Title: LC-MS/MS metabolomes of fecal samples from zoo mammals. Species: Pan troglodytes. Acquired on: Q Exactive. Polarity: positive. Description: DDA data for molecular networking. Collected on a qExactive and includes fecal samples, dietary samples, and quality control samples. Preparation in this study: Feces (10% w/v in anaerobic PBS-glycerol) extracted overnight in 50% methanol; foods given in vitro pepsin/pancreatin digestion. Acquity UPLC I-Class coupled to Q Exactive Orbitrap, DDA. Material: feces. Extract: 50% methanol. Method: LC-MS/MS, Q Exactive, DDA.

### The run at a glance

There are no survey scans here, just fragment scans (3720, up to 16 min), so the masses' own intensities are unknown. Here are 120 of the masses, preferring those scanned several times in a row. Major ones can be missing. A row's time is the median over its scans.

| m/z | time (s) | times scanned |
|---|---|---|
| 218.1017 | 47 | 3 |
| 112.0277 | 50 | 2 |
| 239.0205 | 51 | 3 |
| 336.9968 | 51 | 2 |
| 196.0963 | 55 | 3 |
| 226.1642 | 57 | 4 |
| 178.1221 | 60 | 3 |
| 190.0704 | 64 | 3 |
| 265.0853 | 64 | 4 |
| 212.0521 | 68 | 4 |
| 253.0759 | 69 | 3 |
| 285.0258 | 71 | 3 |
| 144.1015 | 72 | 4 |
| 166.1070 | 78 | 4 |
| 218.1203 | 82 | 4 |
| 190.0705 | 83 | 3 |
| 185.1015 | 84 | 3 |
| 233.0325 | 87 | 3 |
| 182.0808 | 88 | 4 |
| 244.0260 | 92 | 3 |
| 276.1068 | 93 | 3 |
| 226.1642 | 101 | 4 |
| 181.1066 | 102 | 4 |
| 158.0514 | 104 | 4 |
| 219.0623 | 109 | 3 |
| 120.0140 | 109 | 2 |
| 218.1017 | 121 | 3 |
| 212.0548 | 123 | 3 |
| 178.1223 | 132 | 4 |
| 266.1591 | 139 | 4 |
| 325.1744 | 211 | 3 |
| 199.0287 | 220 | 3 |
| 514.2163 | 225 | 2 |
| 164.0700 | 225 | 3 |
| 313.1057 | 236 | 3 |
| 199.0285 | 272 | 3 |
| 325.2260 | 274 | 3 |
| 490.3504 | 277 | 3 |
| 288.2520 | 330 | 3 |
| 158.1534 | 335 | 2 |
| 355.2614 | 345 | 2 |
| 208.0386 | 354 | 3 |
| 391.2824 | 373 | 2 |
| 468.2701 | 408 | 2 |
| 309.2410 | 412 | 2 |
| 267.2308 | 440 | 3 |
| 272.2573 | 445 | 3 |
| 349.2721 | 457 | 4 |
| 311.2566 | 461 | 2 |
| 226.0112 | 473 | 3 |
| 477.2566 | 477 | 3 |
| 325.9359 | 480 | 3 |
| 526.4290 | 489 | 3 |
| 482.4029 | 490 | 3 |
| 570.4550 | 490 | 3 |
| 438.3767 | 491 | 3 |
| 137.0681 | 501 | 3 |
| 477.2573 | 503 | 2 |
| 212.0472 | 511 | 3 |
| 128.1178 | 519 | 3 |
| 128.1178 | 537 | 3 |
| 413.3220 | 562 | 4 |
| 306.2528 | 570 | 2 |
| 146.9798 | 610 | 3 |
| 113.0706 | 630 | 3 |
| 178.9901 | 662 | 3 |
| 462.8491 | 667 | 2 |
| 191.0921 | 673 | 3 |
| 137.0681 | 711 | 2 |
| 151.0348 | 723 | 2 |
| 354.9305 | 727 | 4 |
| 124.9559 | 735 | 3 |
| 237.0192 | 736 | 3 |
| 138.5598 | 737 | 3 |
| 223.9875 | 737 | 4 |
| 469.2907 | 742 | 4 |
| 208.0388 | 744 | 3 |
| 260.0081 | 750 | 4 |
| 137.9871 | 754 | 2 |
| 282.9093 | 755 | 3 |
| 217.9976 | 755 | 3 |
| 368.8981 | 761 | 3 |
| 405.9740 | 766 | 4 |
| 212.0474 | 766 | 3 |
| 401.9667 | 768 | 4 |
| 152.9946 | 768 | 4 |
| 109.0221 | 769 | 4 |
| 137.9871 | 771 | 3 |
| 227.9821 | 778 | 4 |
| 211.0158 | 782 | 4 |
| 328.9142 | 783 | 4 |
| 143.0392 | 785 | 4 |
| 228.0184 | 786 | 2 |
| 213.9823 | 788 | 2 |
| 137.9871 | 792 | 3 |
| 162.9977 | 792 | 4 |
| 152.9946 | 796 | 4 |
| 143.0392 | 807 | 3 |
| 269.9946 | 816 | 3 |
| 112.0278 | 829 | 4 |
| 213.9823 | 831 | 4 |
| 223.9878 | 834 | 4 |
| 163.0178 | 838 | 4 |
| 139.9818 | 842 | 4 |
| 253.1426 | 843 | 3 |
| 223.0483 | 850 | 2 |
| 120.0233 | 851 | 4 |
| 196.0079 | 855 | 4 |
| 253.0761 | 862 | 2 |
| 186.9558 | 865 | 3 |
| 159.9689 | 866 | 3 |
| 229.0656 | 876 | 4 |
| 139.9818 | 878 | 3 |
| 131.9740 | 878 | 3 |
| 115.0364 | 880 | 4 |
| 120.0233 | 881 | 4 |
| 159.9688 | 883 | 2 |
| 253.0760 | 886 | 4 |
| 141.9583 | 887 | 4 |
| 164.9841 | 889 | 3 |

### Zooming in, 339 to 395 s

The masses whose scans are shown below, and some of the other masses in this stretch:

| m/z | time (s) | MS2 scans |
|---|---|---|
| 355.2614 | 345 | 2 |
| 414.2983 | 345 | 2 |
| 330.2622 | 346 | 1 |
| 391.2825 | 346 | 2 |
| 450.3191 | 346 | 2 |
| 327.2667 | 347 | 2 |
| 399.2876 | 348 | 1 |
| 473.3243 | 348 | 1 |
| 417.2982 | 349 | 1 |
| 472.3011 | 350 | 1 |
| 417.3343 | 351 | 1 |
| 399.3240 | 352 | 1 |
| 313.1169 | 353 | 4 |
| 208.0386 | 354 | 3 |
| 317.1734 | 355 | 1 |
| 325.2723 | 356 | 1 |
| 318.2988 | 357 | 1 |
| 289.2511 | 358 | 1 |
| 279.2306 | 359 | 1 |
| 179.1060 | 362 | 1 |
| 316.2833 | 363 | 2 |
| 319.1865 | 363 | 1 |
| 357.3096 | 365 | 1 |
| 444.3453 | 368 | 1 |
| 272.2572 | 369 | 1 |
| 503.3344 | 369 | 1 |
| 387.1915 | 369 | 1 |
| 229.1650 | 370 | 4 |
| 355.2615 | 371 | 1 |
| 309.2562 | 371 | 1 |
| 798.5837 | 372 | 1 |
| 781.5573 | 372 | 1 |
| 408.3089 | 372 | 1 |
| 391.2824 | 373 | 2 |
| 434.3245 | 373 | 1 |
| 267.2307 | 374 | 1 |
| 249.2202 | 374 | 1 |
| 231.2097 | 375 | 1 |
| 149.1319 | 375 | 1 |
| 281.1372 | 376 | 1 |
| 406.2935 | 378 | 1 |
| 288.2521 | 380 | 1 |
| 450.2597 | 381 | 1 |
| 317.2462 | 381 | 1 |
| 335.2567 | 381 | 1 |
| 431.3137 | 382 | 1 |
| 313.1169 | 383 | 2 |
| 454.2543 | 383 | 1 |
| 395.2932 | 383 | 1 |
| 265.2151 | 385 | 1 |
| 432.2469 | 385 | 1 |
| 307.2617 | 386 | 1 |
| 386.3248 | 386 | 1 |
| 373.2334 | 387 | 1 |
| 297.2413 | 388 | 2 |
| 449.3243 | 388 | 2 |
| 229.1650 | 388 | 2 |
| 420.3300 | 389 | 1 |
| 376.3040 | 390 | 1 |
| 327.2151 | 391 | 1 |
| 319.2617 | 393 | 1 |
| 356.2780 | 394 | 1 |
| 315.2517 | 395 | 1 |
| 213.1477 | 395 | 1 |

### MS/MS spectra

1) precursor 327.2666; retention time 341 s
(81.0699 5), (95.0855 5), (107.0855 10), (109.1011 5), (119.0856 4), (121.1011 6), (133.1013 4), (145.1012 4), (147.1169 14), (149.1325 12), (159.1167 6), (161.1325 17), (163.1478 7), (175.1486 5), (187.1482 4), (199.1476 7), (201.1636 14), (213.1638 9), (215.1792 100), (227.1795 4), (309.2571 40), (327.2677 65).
The ion is C23H35O+. Confidence 1.00.
Fragment ions: 327.2677 C23H35O+ precursor; 309.2571 C23H33+ (H2O lost); 227.1795 C17H23+ (C6H12O lost); 215.1792 C16H23+ (C7H12O lost); 213.1638 C16H21+ (C7H14O lost); 201.1636 C15H21+ (C8H14O lost); 199.1476 C15H19+ (C8H16O lost); 187.1482 C14H19+ (C9H16O lost); 175.1486 C13H19+ (C10H16O lost); 163.1478 C12H19+ (C11H16O lost); 161.1325 C12H17+ (C11H18O lost); 159.1167 C12H15+ (C11H20O lost); 149.1325 C11H17+ (C12H18O lost); 147.1169 C11H15+ (C12H20O lost); 133.1013 C10H13+ (C13H22O lost); 121.1011 C9H13+; 119.0856 C9H11+; 109.1011 C8H13+; 107.0855 C8H11+; 95.0855 C7H11+; 81.0699 C6H9+

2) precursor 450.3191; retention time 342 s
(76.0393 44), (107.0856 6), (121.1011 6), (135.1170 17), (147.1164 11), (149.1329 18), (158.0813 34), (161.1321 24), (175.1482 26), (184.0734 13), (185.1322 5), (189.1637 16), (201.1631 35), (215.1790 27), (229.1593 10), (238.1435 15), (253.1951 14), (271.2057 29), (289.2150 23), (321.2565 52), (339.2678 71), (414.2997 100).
C26H43NO5, [M+H]+: Glycoursodeoxycholic acid or an isomer (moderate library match). CC(CCC(=O)NCC(=O)O)C1CCC2C3C(O)CC4CC(O)CCC4(C)C3CCC12C The spectrum does not separate it from glycodeoxycholic acid (CC(CCC(=O)NCC(=O)O)C1CCC2C3CCC4CC(O)CCC4(C)C3CC(O)C12C).
Fragment ions: 414.2997 C26H40NO3+ (2 H2O lost); 339.2678 C24H35O+; 321.2565 C24H33+; 238.1435 C13H20NO3+; 229.1593 C16H21O+; 215.1790 C16H23+; 201.1631 C15H21+; 189.1637 C14H21+; 185.1322 C14H17+; 175.1482 C13H19+; 161.1321 C12H17+; 158.0813 C7H12NO3+; 149.1329 C11H17+; 147.1164 C11H15+; 135.1170 C10H15+; 121.1011 C9H13+; 107.0856 C8H11+; 76.0393 C2H6NO2+

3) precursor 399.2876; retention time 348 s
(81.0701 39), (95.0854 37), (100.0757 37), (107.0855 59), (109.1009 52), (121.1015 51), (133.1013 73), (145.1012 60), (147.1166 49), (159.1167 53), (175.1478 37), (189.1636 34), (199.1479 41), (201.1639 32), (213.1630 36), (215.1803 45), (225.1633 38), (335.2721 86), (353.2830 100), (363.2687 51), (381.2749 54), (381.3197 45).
The ion is C26H39O3+. Confidence 0.99.
Fragment ions: 363.2687 C26H35O+ (2 H2O lost); 353.2830 C25H37O+ (CH2O2 lost); 335.2721 C25H35+ (CH2O2 + H2O lost); 225.1633 C17H21+ (C9H18O3 lost); 213.1630 C16H21+ (C10H18O3 lost); 201.1639 C15H21+ (C11H18O3 lost); 199.1479 C15H19+; 189.1636 C14H21+; 175.1478 C13H19+; 159.1167 C12H15+; 147.1166 C11H15+; 145.1012 C11H13+; 133.1013 C10H13+; 121.1015 C9H13+; 109.1009 C8H13+; 107.0855 C8H11+; 95.0854 C7H11+; 81.0701 C6H9+
Ranked candidates for C26H40O4 [M+H-H2O]+: CCC1C(=O)C2C3CCC(C(C)C=CC(=O)O)C3(C)CCC2C2(C)CCC(O)CC12 (13%); none of these (87%)

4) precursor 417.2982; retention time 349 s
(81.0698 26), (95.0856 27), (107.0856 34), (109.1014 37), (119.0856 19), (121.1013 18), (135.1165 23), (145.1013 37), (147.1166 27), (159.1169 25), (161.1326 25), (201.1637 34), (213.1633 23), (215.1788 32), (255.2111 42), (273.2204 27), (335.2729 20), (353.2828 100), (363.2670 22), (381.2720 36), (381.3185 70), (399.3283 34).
The ion is C26H41O4+. Confidence 1.00.
Fragment ions: 363.2670 C26H35O+ (3 H2O lost); 353.2828 C25H37O+ (CH2O2 + H2O lost); 335.2729 C25H35+; 273.2204 C19H29O+ (C7H12O3 lost); 255.2111 C19H27+ (C7H14O4 lost); 215.1788 C16H23+; 213.1633 C16H21+; 201.1637 C15H21+; 161.1326 C12H17+; 159.1169 C12H15+; 147.1166 C11H15+; 145.1013 C11H13+; 135.1165 C10H15+; 121.1013 C9H13+; 119.0856 C9H11+; 109.1014 C8H13+; 107.0856 C8H11+; 95.0856 C7H11+; 81.0698 C6H9+

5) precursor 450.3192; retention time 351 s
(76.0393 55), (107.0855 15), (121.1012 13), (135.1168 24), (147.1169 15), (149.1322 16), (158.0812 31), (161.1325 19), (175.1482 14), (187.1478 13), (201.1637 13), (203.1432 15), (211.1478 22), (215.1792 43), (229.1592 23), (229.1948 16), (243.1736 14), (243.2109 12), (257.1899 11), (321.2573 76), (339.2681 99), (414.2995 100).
Neutral formula C26H43NO5 ([M+H]+); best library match Glycoursodeoxycholic acid, SMILES CC(CCC(=O)NCC(=O)O)C1CCC2C3C(O)CC4CC(O)CCC4(C)C3CCC12C. The isomer glycodeoxycholic acid (CC(CCC(=O)NCC(=O)O)C1CCC2C3CCC4CC(O)CCC4(C)C3CC(O)C12C) fits about as well.
Fragment ions: 414.2995 C26H40NO3+ (2 H2O lost); 339.2681 C24H35O+; 321.2573 C24H33+; 257.1899 C18H25O+ (C8H19NO4 lost); 243.2109 C18H27+; 229.1948 C17H25+; 229.1592 C16H21O+; 215.1792 C16H23+; 211.1478 C16H19+; 201.1637 C15H21+; 187.1478 C14H19+; 175.1482 C13H19+; 161.1325 C12H17+; 158.0812 C7H12NO3+; 149.1322 C11H17+; 147.1169 C11H15+; 135.1168 C10H15+; 121.1012 C9H13+; 107.0855 C8H11+; 76.0393 C2H6NO2+

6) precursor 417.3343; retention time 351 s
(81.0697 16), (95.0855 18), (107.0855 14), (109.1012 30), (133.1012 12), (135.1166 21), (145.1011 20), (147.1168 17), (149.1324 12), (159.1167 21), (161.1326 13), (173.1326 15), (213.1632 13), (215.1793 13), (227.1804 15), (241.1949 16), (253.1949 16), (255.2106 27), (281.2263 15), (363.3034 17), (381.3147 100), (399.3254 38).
C27H45O3+; most likely C27H48O5 as [M+H-2H2O]+. No structure assigned. Confidence 0.88.
Fragment ions: 399.3254 C27H43O2+ (H2O lost); 381.3147 C27H41O+ (2 H2O lost); 363.3034 C27H39+ (3 H2O lost); 255.2106 C19H27+ (C8H18O3 lost); 241.1949 C18H25+ (C9H20O3 lost); 215.1793 C16H23+; 213.1632 C16H21+; 173.1326 C13H17+; 161.1326 C12H17+; 159.1167 C12H15+; 149.1324 C11H17+; 147.1168 C11H15+; 145.1011 C11H13+; 135.1166 C10H15+; 133.1012 C10H13+; 109.1012 C8H13+; 107.0855 C8H11+; 95.0855 C7H11+; 81.0697 C6H9+
Ranked candidates for C27H48O5 [M+H-2H2O]+: CC(CO)CC(O)CC(C)C1CCC2C3C(O)CC4CC(O)CCC4(C)C3CC(O)C12C (6%); Latimerol, CC(CCCC(CO)CO)C1CCC2C3C(O)CC4CC(O)CCC4(C)C3CC(O)C12C (5%); 5beta-Bufol, CC(CCCC(C)(O)CO)C1CCC2C3C(O)CC4CC(O)CCC4(C)C3CC(O)C12C (4%); none of these (85%)

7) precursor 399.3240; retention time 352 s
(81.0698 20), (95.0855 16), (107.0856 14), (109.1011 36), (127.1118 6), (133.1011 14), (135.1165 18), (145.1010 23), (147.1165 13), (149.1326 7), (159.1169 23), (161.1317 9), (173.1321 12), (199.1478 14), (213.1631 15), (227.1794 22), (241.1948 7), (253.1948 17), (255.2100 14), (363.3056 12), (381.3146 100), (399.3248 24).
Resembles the [M+H-2H2O]+ spectrum of Lithocholic acid (CC(CCC(=O)O)C1CCC2C3CCC4CC(O)CCC4(C)C3CCC12C, m/z 341.2839); the precursor differs by +C3H6O. That gives C27H43O2+. The scaffold is a hypothesis.
Fragment ions: 399.3248 C27H43O2+ precursor; 381.3146 C27H41O+ (H2O lost); 255.2100 C19H27+ (C8H16O2 lost); 253.1948 C19H25+ (C8H18O2 lost); 241.1948 C18H25+ (C9H18O2 lost); 227.1794 C17H23+ (C10H20O2 lost); 213.1631 C16H21+ (C11H22O2 lost); 199.1478 C15H19+; 173.1321 C13H17+; 161.1317 C12H17+; 159.1169 C12H15+; 149.1326 C11H17+; 147.1165 C11H15+; 145.1010 C11H13+; 135.1165 C10H15+; 133.1011 C10H13+; 109.1011 C8H13+; 107.0856 C8H11+; 95.0855 C7H11+; 81.0698 C6H9+

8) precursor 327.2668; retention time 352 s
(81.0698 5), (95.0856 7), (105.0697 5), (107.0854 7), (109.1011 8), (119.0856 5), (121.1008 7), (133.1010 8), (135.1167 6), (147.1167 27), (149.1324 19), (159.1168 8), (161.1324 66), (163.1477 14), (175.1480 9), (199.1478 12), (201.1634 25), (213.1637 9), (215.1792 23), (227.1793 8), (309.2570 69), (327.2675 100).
The ion is C23H35O+. Confidence 1.00.
Fragment ions: 327.2675 C23H35O+ precursor; 309.2570 C23H33+ (H2O lost); 227.1793 C17H23+ (C6H12O lost); 215.1792 C16H23+ (C7H12O lost); 213.1637 C16H21+ (C7H14O lost); 201.1634 C15H21+ (C8H14O lost); 199.1478 C15H19+ (C8H16O lost); 175.1480 C13H19+ (C10H16O lost); 163.1477 C12H19+ (C11H16O lost); 161.1324 C12H17+ (C11H18O lost); 159.1168 C12H15+ (C11H20O lost); 149.1324 C11H17+ (C12H18O lost); 147.1167 C11H15+ (C12H20O lost); 135.1167 C10H15+ (C13H20O lost); 133.1010 C10H13+ (C13H22O lost); 121.1008 C9H13+; 119.0856 C9H11+; 109.1011 C8H13+; 107.0854 C8H11+; 105.0697 C8H9+; 95.0856 C7H11+; 81.0698 C6H9+

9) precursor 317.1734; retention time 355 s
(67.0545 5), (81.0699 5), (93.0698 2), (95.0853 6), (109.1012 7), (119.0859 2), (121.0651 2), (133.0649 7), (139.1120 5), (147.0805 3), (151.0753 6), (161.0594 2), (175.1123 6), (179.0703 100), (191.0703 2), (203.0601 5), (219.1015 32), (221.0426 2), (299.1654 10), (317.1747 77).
The ion is C19H25O4+. Confidence 0.99.
Fragment ions: 317.1747 C19H25O4+ precursor; 219.1015 C13H15O3+ (C6H10O lost); 179.0703 C10H11O3+ (C9H14O lost); 175.1123 C12H15O+ (C7H10O3 lost); 151.0753 C9H11O2+ (C10H14O2 lost); 139.1120 C9H15O+ (C10H10O3 lost); 133.0649 C9H9O+ (C10H16O3 lost); 109.1012 C8H13+; 95.0853 C7H11+; 81.0699 C6H9+; 67.0545 C5H7+

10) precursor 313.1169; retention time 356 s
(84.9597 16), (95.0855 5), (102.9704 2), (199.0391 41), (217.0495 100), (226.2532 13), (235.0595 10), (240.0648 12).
Best formula C17H16N2O4 as [M+H]+; not identified further.
Fragment ions: 240.0648 C14H10NO3+ (C3H7NO lost); 217.0495 C12H9O4+ (C5H8N2 lost); 199.0391 C12H7O3+ (C5H10N2O lost); 95.0855 C7H11+

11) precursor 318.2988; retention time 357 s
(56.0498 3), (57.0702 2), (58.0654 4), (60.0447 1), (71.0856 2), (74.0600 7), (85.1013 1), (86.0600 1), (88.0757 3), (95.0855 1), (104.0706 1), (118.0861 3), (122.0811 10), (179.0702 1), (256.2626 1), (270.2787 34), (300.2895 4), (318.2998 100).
The ion is C18H40NO3+. Confidence 0.98.
Fragment ions: 318.2998 C18H40NO3+ precursor; 300.2895 C18H38NO2+ (H2O lost); 270.2787 C17H36NO+ (CH4O2 lost); 122.0811 C4H12NO3+ (C14H28 lost); 118.0861 C5H12NO2+; 88.0757 C4H10NO+; 74.0600 C3H8NO+; 71.0856 C5H11+; 58.0654 C3H8N+; 57.0702 C4H9+; 56.0498 C3H6N+

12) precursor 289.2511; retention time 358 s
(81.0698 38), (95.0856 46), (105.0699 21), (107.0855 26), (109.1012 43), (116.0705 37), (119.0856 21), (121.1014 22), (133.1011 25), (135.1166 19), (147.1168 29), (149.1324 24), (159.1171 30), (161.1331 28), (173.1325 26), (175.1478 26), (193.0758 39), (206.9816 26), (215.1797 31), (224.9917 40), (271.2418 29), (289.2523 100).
The ion is C20H33O+. Confidence 1.00.
Fragment ions: 289.2523 C20H33O+ precursor; 271.2418 C20H31+ (H2O lost); 215.1797 C16H23+ (C4H10O lost); 175.1478 C13H19+ (C7H14O lost); 173.1325 C13H17+ (C7H16O lost); 161.1331 C12H17+ (C8H16O lost); 159.1171 C12H15+ (C8H18O lost); 149.1324 C11H17+ (C9H16O lost); 147.1168 C11H15+ (C9H18O lost); 135.1166 C10H15+ (C10H18O lost); 133.1011 C10H13+ (C10H20O lost); 121.1014 C9H13+ (C11H20O lost); 119.0856 C9H11+ (C11H22O lost); 109.1012 C8H13+ (C12H20O lost); 107.0855 C8H11+ (C12H22O lost); 105.0699 C8H9+ (C12H24O lost); 95.0856 C7H11+ (C13H22O lost); 81.0698 C6H9+

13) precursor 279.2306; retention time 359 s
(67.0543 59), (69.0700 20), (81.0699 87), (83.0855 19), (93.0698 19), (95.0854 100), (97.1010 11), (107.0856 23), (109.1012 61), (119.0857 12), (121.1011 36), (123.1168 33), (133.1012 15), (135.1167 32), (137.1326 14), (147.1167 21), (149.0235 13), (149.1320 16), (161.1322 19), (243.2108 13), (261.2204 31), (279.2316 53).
The ion is C18H31O2+. Confidence 1.00.
Fragment ions: 279.2316 C18H31O2+ precursor; 261.2204 C18H29O+ (H2O lost); 243.2108 C18H27+ (2 H2O lost); 161.1322 C12H17+ (C6H14O2 lost); 149.1320 C11H17+ (C7H14O2 lost); 147.1167 C11H15+ (C7H16O2 lost); 137.1326 C10H17+ (C8H14O2 lost); 135.1167 C10H15+ (C8H16O2 lost); 133.1012 C10H13+ (C8H18O2 lost); 123.1168 C9H15+ (C9H16O2 lost); 121.1011 C9H13+ (C9H18O2 lost); 119.0857 C9H11+ (C9H20O2 lost); 109.1012 C8H13+ (C10H18O2 lost); 107.0856 C8H11+ (C10H20O2 lost); 97.1010 C7H13+ (C11H18O2 lost); 95.0854 C7H11+ (C11H20O2 lost); 93.0698 C7H9+ (C11H22O2 lost); 83.0855 C6H11+ (C12H20O2 lost); 81.0699 C6H9+ (C12H22O2 lost); 69.0700 C5H9+; 67.0543 C5H7+

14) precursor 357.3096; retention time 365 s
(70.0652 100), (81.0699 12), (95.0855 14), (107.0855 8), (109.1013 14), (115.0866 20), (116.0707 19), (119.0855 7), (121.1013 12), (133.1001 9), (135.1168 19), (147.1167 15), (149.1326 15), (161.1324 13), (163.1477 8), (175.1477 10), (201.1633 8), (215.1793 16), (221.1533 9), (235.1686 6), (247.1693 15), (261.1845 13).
C20H41N2O3+; most likely C20H40N2O3 as [M+H]+. No structure assigned. Confidence 0.96.
Fragment ions: 175.1477 C13H19+; 163.1477 C12H19+; 161.1324 C12H17+; 149.1326 C11H17+; 147.1167 C11H15+; 135.1168 C10H15+; 121.1013 C9H13+; 119.0855 C9H11+; 116.0707 C5H10NO2+; 115.0866 C5H11N2O+; 109.1013 C8H13+; 107.0855 C8H11+; 95.0855 C7H11+; 81.0699 C6H9+; 70.0652 C4H8N+

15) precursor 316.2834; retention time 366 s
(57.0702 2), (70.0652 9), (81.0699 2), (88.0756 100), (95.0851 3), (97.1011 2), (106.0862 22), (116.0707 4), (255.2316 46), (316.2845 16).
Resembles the [M+H]+ spectrum of Lauryl diethanolamide (CCCCCCCCCCCC(=O)N(CCO)CCO, m/z 288.2533); the precursor differs by +C2H4. Formula C18H37NO3, [M+H]+. Suggests C2H4 more (chain two carbons longer, or two methyls). The scaffold is a hypothesis.
Fragment ions: 316.2845 C18H38NO3+ precursor; 255.2316 C16H31O2+ (C2H7NO lost); 106.0862 C4H12NO2+; 97.1011 C7H13+; 95.0851 C7H11+; 88.0756 C4H10NO+; 81.0699 C6H9+; 70.0652 C4H8N+; 57.0702 C4H9+

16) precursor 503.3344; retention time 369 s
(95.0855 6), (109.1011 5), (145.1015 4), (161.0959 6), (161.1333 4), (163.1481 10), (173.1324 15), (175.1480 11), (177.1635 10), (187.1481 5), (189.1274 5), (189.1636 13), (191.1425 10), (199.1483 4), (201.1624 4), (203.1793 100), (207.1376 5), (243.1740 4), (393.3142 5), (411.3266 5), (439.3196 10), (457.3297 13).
The ion is C30H47O6+. Confidence 1.00. Likely class: Prenol lipids.
Fragment ions: 457.3297 C29H45O4+ (CH2O2 lost); 439.3196 C29H43O3+ (CH2O2 + H2O lost); 411.3266 C28H43O2+ (C2H4O4 lost); 393.3142 C28H41O+ (C2H6O5 lost); 243.1740 C17H23O+; 207.1376 C13H19O2+; 203.1793 C15H23+; 191.1425 C13H19O+; 189.1636 C14H21+; 189.1274 C13H17O+; 187.1481 C14H19+; 177.1635 C13H21+; 175.1480 C13H19+; 173.1324 C13H17+; 163.1481 C12H19+; 161.0959 C11H13O+; 109.1011 C8H13+; 95.0855 C7H11+

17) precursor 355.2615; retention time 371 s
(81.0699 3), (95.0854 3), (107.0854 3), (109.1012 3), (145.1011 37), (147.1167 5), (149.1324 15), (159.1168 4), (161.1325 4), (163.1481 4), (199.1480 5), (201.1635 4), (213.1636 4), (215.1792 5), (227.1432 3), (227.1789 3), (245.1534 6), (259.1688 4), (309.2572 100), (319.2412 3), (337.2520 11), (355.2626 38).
The ion is C24H35O2+. Possibly formed in the source. Confidence 1.00.
Fragment ions: 355.2626 C24H35O2+ precursor; 337.2520 C24H33O+ (H2O lost); 309.2572 C23H33+ (CH2O2 lost); 259.1688 C17H23O2+ (C7H12 lost); 245.1534 C16H21O2+ (C8H14 lost); 215.1792 C16H23+ (C8H12O2 lost); 213.1636 C16H21+ (C8H14O2 lost); 201.1635 C15H21+ (C9H14O2 lost); 199.1480 C15H19+ (C9H16O2 lost); 159.1168 C12H15+ (C12H20O2 lost); 149.1324 C11H17+; 147.1167 C11H15+; 145.1011 C11H13+

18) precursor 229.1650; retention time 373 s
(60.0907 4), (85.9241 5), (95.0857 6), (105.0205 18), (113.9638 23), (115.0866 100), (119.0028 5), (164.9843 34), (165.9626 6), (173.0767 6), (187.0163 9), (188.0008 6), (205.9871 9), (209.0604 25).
The ion is C10H21N4O2+. Confidence 0.99.
Fragment ions: 115.0866 C5H11N2O+ (C5H10N2O lost); 95.0857 C7H11+ (C3H10N4O2 lost)

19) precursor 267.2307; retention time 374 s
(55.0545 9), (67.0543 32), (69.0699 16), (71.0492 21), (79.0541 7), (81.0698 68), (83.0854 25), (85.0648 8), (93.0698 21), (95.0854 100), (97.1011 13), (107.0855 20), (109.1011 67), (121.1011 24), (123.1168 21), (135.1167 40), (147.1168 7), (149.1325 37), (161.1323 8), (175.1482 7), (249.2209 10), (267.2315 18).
The ion is C17H31O2+. Confidence 0.99.
Fragment ions: 267.2315 C17H31O2+ precursor; 249.2209 C17H29O+ (H2O lost); 149.1325 C11H17+ (C6H14O2 lost); 135.1167 C10H15+ (C7H16O2 lost); 123.1168 C9H15+ (C8H16O2 lost); 121.1011 C9H13+ (C8H18O2 lost); 109.1011 C8H13+ (C9H18O2 lost); 107.0855 C8H11+ (C9H20O2 lost); 97.1011 C7H13+ (C10H18O2 lost); 95.0854 C7H11+ (C10H20O2 lost); 93.0698 C7H9+ (C10H22O2 lost); 85.0648 C5H9O+ (C12H22O lost); 83.0854 C6H11+ (C11H20O2 lost); 81.0698 C6H9+ (C11H22O2 lost); 79.0541 C6H7+ (C11H24O2 lost); 71.0492 C4H7O+ (C13H24O lost); 69.0699 C5H9+ (C12H22O2 lost); 67.0543 C5H7+; 55.0545 C4H7+

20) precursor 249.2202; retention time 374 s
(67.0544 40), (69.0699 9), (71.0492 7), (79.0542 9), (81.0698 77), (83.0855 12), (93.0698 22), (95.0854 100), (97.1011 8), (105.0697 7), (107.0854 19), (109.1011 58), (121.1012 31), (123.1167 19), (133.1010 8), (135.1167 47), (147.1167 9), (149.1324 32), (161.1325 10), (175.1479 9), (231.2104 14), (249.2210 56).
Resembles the [M+H-H2O]+ spectrum of FA 16:1 (m/z 237.2213); the precursor differs by +C. That gives C17H29O+. The link is tentative.
Fragment ions: 249.2210 C17H29O+ precursor; 231.2104 C17H27+ (H2O lost); 175.1479 C13H19+ (C4H10O lost); 161.1325 C12H17+ (C5H12O lost); 149.1324 C11H17+ (C6H12O lost); 147.1167 C11H15+ (C6H14O lost); 135.1167 C10H15+ (C7H14O lost); 133.1010 C10H13+ (C7H16O lost); 123.1167 C9H15+ (C8H14O lost); 121.1012 C9H13+ (C8H16O lost); 109.1011 C8H13+ (C9H16O lost); 107.0854 C8H11+ (C9H18O lost); 105.0697 C8H9+ (C9H20O lost); 97.1011 C7H13+ (C10H16O lost); 95.0854 C7H11+ (C10H18O lost); 93.0698 C7H9+ (C10H20O lost); 83.0855 C6H11+ (C11H18O lost); 81.0698 C6H9+ (C11H20O lost); 79.0542 C6H7+ (C11H22O lost); 71.0492 C4H7O+ (C13H22 lost); 69.0699 C5H9+ (C12H20O lost); 67.0544 C5H7+ (C12H22O lost)

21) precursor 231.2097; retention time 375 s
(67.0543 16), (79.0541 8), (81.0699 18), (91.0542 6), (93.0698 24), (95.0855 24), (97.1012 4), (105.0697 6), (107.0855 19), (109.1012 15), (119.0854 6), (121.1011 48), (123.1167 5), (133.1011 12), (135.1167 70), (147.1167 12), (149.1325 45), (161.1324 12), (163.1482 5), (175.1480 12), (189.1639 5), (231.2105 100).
The ion is C17H27+. Confidence 1.00.
Fragment ions: 231.2105 C17H27+ precursor; 189.1639 C14H21+ (C3H6 lost); 175.1480 C13H19+ (C4H8 lost); 163.1482 C12H19+ (C5H8 lost); 161.1324 C12H17+ (C5H10 lost); 149.1325 C11H17+ (C6H10 lost); 147.1167 C11H15+ (C6H12 lost); 135.1167 C10H15+ (C7H12 lost); 133.1011 C10H13+ (C7H14 lost); 123.1167 C9H15+ (C8H12 lost); 121.1011 C9H13+ (C8H14 lost); 119.0854 C9H11+ (C8H16 lost); 109.1012 C8H13+ (C9H14 lost); 107.0855 C8H11+ (C9H16 lost); 105.0697 C8H9+ (C9H18 lost); 97.1012 C7H13+ (C10H14 lost); 95.0855 C7H11+ (C10H16 lost); 93.0698 C7H9+ (C10H18 lost); 91.0542 C7H7+ (C10H20 lost); 81.0699 C6H9+ (C11H18 lost); 79.0541 C6H7+ (C11H20 lost); 67.0543 C5H7+ (C12H20 lost)

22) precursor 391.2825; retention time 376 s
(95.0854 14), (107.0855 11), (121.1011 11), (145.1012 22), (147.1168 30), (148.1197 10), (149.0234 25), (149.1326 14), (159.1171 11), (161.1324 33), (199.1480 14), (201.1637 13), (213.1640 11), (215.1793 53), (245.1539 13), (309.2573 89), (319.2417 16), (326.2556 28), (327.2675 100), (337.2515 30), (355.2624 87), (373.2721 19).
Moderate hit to 12-Ketolithocholic acid, CC(CCC(=O)O)C1CCC2C3CCC4CC(O)CCC4(C)C3CC(=O)C12C; C24H38O4 as [M+H]+. The formula is firmer than the structure.
Fragment ions: 373.2721 C24H37O3+ (H2O lost); 355.2624 C24H35O2+ (2 H2O lost); 337.2515 C24H33O+ (3 H2O lost); 327.2675 C23H35O+ (CH2O2 + H2O lost); 319.2417 C24H31+; 309.2573 C23H33+; 245.1539 C16H21O2+ (C8H18O2 lost); 215.1793 C16H23+ (C8H16O4 lost); 213.1640 C16H21+ (C8H18O4 lost); 201.1637 C15H21+ (C9H18O4 lost); 199.1480 C15H19+ (C9H20O4 lost); 161.1324 C12H17+; 159.1171 C12H15+; 149.1326 C11H17+; 147.1168 C11H15+; 145.1012 C11H13+; 121.1011 C9H13+; 107.0855 C8H11+; 95.0854 C7H11+

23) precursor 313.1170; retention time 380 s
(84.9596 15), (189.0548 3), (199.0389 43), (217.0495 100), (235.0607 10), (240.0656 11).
Formula C17H16N2O4 ([M+H]+), rings plus double bonds: 11. No structure assigned.
Fragment ions: 240.0656 C14H10NO3+ (C3H7NO lost); 217.0495 C12H9O4+ (C5H8N2 lost); 199.0389 C12H7O3+ (C5H10N2O lost)

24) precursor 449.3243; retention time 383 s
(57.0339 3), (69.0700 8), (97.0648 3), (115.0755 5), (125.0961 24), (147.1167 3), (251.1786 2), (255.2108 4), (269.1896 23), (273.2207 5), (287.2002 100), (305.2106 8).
C27H45O5+; most likely C27H44O5 as [M+H]+. No structure assigned. Confidence 0.97.
Fragment ions: 305.2106 C19H29O3+ (C8H16O2 lost); 287.2002 C19H27O2+ (C8H18O3 lost); 273.2207 C19H29O+ (C8H16O4 lost); 125.0961 C8H13O+; 115.0755 C6H11O2+; 69.0700 C5H9+
Ranked candidates for C27H44O5 [M+H]+: Agigenin, CC1CCC2(OC1)OC1CC3C4CC(O)C5CC(O)C(O)CC5(C)C4CCC3(C)C1C2C (19%); CC1CCC2(OC1)OC1CC3C4CC(O)C5CC(O)CC(O)C5(C)C4CCC3(C)C1C2C (7%); Digitogenin, CC1CCC2(OC1)OC1C(O)C3C4CCC5CC(O)C(O)CC5(C)C4CCC3(C)C1C2C (6%); CC1CCC2(OC1)OC1CC3C4CCC5CC(O)CCC5(C)C4C(O)C(O)C3(C)C1C2C (6%); Tokorogenin, CC1CCC2(OC1)OC1CC3C4CCC5CC(O)C(O)C(O)C5(C)C4CCC3(C)C1C2C (4%); none of these (58%)

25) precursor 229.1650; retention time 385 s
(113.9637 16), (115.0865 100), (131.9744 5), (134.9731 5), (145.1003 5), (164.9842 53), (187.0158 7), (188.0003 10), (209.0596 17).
The ion is C10H21N4O2+. Confidence 0.99.
Fragment ions: 115.0865 C5H11N2O+ (C5H10N2O lost)

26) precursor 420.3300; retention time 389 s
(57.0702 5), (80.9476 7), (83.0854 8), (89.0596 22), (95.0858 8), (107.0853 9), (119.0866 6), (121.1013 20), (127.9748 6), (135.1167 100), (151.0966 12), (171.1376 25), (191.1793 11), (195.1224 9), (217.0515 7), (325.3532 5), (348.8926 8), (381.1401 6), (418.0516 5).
C22H46NO6+; most likely C22H42O6 as [M+NH4]+. No structure assigned. Confidence 0.72.
Fragment ions: 195.1224 C8H19O5+; 191.1793 C14H23+; 171.1376 C10H19O2+; 151.0966 C6H15O4+; 135.1167 C10H15+; 121.1013 C9H13+; 107.0853 C8H11+; 95.0858 C7H11+; 83.0854 C6H11+; 57.0702 C4H9+

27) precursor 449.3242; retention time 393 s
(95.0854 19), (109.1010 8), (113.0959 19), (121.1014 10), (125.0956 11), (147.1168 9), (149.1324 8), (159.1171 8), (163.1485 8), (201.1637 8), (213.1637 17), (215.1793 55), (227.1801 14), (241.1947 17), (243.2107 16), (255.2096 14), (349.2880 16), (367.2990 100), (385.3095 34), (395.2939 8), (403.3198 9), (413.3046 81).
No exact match. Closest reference: 12-Ketolithocholic acid, CC(CCC(=O)O)C1CCC2C3CCC4CC(O)CCC4(C)C3CC(=O)C12C ([M+H]+ 391.2843), shifted by +58.0419 (+C3H6O). So [M+H]+ of C27H44O5. The link is tentative.
Fragment ions: 413.3046 C27H41O3+ (2 H2O lost); 395.2939 C27H39O2+ (3 H2O lost); 385.3095 C26H41O2+ (CH2O2 + H2O lost); 367.2990 C26H39O+; 241.1947 C18H25+; 227.1801 C17H23+; 215.1793 C16H23+; 213.1637 C16H21+; 201.1637 C15H21+; 163.1485 C12H19+; 159.1171 C12H15+; 149.1324 C11H17+; 147.1168 C11H15+; 125.0956 C8H13O+; 121.1014 C9H13+; 109.1010 C8H13+; 95.0854 C7H11+

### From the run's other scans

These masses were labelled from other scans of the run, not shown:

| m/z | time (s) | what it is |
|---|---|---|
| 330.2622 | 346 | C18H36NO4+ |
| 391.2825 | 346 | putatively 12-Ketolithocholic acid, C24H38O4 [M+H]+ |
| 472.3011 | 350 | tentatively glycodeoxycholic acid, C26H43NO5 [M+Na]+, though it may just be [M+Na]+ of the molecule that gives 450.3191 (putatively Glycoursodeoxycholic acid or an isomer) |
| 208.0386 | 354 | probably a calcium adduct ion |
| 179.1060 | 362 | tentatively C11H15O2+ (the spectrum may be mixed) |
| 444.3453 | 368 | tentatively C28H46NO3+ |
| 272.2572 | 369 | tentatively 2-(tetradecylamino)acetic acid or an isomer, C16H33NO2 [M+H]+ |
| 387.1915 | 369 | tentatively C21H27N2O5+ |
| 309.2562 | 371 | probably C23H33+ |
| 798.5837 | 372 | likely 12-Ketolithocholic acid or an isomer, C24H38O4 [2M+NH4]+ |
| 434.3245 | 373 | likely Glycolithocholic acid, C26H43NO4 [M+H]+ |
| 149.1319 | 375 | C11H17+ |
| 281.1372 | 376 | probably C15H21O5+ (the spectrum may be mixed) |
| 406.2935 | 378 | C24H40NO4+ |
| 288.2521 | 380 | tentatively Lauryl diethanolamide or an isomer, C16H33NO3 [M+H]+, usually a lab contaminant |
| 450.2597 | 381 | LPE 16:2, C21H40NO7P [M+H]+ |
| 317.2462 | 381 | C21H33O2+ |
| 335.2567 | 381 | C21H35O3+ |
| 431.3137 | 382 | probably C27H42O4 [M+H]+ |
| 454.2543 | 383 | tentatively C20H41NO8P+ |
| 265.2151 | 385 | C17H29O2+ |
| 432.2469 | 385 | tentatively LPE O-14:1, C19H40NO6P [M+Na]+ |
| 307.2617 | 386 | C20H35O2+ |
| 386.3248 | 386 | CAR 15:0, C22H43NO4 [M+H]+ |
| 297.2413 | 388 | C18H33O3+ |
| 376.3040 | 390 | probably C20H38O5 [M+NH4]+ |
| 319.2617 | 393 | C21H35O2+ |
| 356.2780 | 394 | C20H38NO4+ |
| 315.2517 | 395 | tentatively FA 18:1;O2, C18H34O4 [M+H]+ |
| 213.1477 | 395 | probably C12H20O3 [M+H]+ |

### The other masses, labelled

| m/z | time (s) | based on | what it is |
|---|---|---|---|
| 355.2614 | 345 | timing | probably [M+H-2H2O]+ of the molecule that gives 391.2825 (putatively 12-Ketolithocholic acid) |
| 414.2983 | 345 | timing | probably [M+H-2H2O]+ of the molecule that gives 450.3191 (putatively Glycoursodeoxycholic acid or an isomer) |
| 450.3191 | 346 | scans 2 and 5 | putatively Glycoursodeoxycholic acid or an isomer, C26H43NO5 [M+H]+ |
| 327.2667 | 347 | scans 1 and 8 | C23H35O+ |
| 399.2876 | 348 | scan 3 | C26H39O3+ |
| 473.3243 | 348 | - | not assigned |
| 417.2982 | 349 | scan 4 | C26H41O4+ |
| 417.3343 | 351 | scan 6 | probably C27H48O5 [M+H-2H2O]+ |
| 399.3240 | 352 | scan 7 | C27H43O2+ |
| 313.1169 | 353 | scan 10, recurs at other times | probably C17H16N2O4 [M+H]+ (perhaps background, or a peak's tail) |
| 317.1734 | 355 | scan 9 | C19H25O4+ |
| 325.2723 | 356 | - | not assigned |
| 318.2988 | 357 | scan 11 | C18H40NO3+ |
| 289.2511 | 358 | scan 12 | C20H33O+ |
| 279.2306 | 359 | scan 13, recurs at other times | C18H31O2+ (perhaps background, or a peak's tail) |
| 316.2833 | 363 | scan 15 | probably C18H37NO3 [M+H]+ |
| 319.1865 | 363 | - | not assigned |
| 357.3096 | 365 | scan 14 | probably C20H40N2O3 [M+H]+ |
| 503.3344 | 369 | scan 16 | C30H47O6+ |
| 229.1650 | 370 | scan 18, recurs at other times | C10H21N4O2+ (perhaps background, or a peak's tail) |
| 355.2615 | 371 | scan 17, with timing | probably [M+H-2H2O]+ of the molecule that gives 798.5837 (likely 12-Ketolithocholic acid or an isomer) |
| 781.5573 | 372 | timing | probably [2M+H]+ of the molecule that gives 798.5837 (likely 12-Ketolithocholic acid or an isomer) |
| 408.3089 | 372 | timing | probably [M+NH4]+ of the molecule that gives 798.5837 (likely 12-Ketolithocholic acid or an isomer) |
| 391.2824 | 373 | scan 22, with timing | probably [M+H]+ of the molecule that gives 798.5837 (likely 12-Ketolithocholic acid or an isomer) |
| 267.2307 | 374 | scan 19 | C17H31O2+ |
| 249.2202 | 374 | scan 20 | C17H29O+ |
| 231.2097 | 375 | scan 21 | C17H27+ |
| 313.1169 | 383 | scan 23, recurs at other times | probably C17H16N2O4 [M+H]+ (perhaps background, or a peak's tail) |
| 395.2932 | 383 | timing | probably [M+H-2H2O]+ of the molecule that gives 431.3137 (C27H42O4) |
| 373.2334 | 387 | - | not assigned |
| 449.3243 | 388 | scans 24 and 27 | probably C27H44O5 [M+H]+ |
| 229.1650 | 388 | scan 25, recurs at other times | C10H21N4O2+ (perhaps background, or a peak's tail) |
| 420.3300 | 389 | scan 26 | probably C22H42O6 [M+NH4]+ |
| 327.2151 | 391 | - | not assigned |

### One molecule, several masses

- At 346 s, 2 masses probably come from one molecule, putatively 12-Ketolithocholic acid (C24H38O4): 391.2825 [M+H]+ and 355.2614 [M+H-2H2O]+.
- At 346 s, 2 masses probably come from one molecule, putatively Glycoursodeoxycholic acid or an isomer (C26H43NO5): 450.3191 [M+H]+ and 414.2983 [M+H-2H2O]+.
- At 372 s, 5 masses probably come from one molecule, likely 12-Ketolithocholic acid or an isomer (C24H38O4): 798.5837 [2M+NH4]+, 391.2824 [M+H]+, 408.3089 [M+NH4]+, 355.2615 [M+H-2H2O]+ and 781.5573 [2M+H]+.
- At 382 s, 2 masses probably come from one molecule, C27H42O4: 431.3137 [M+H]+ and 395.2932 [M+H-2H2O]+.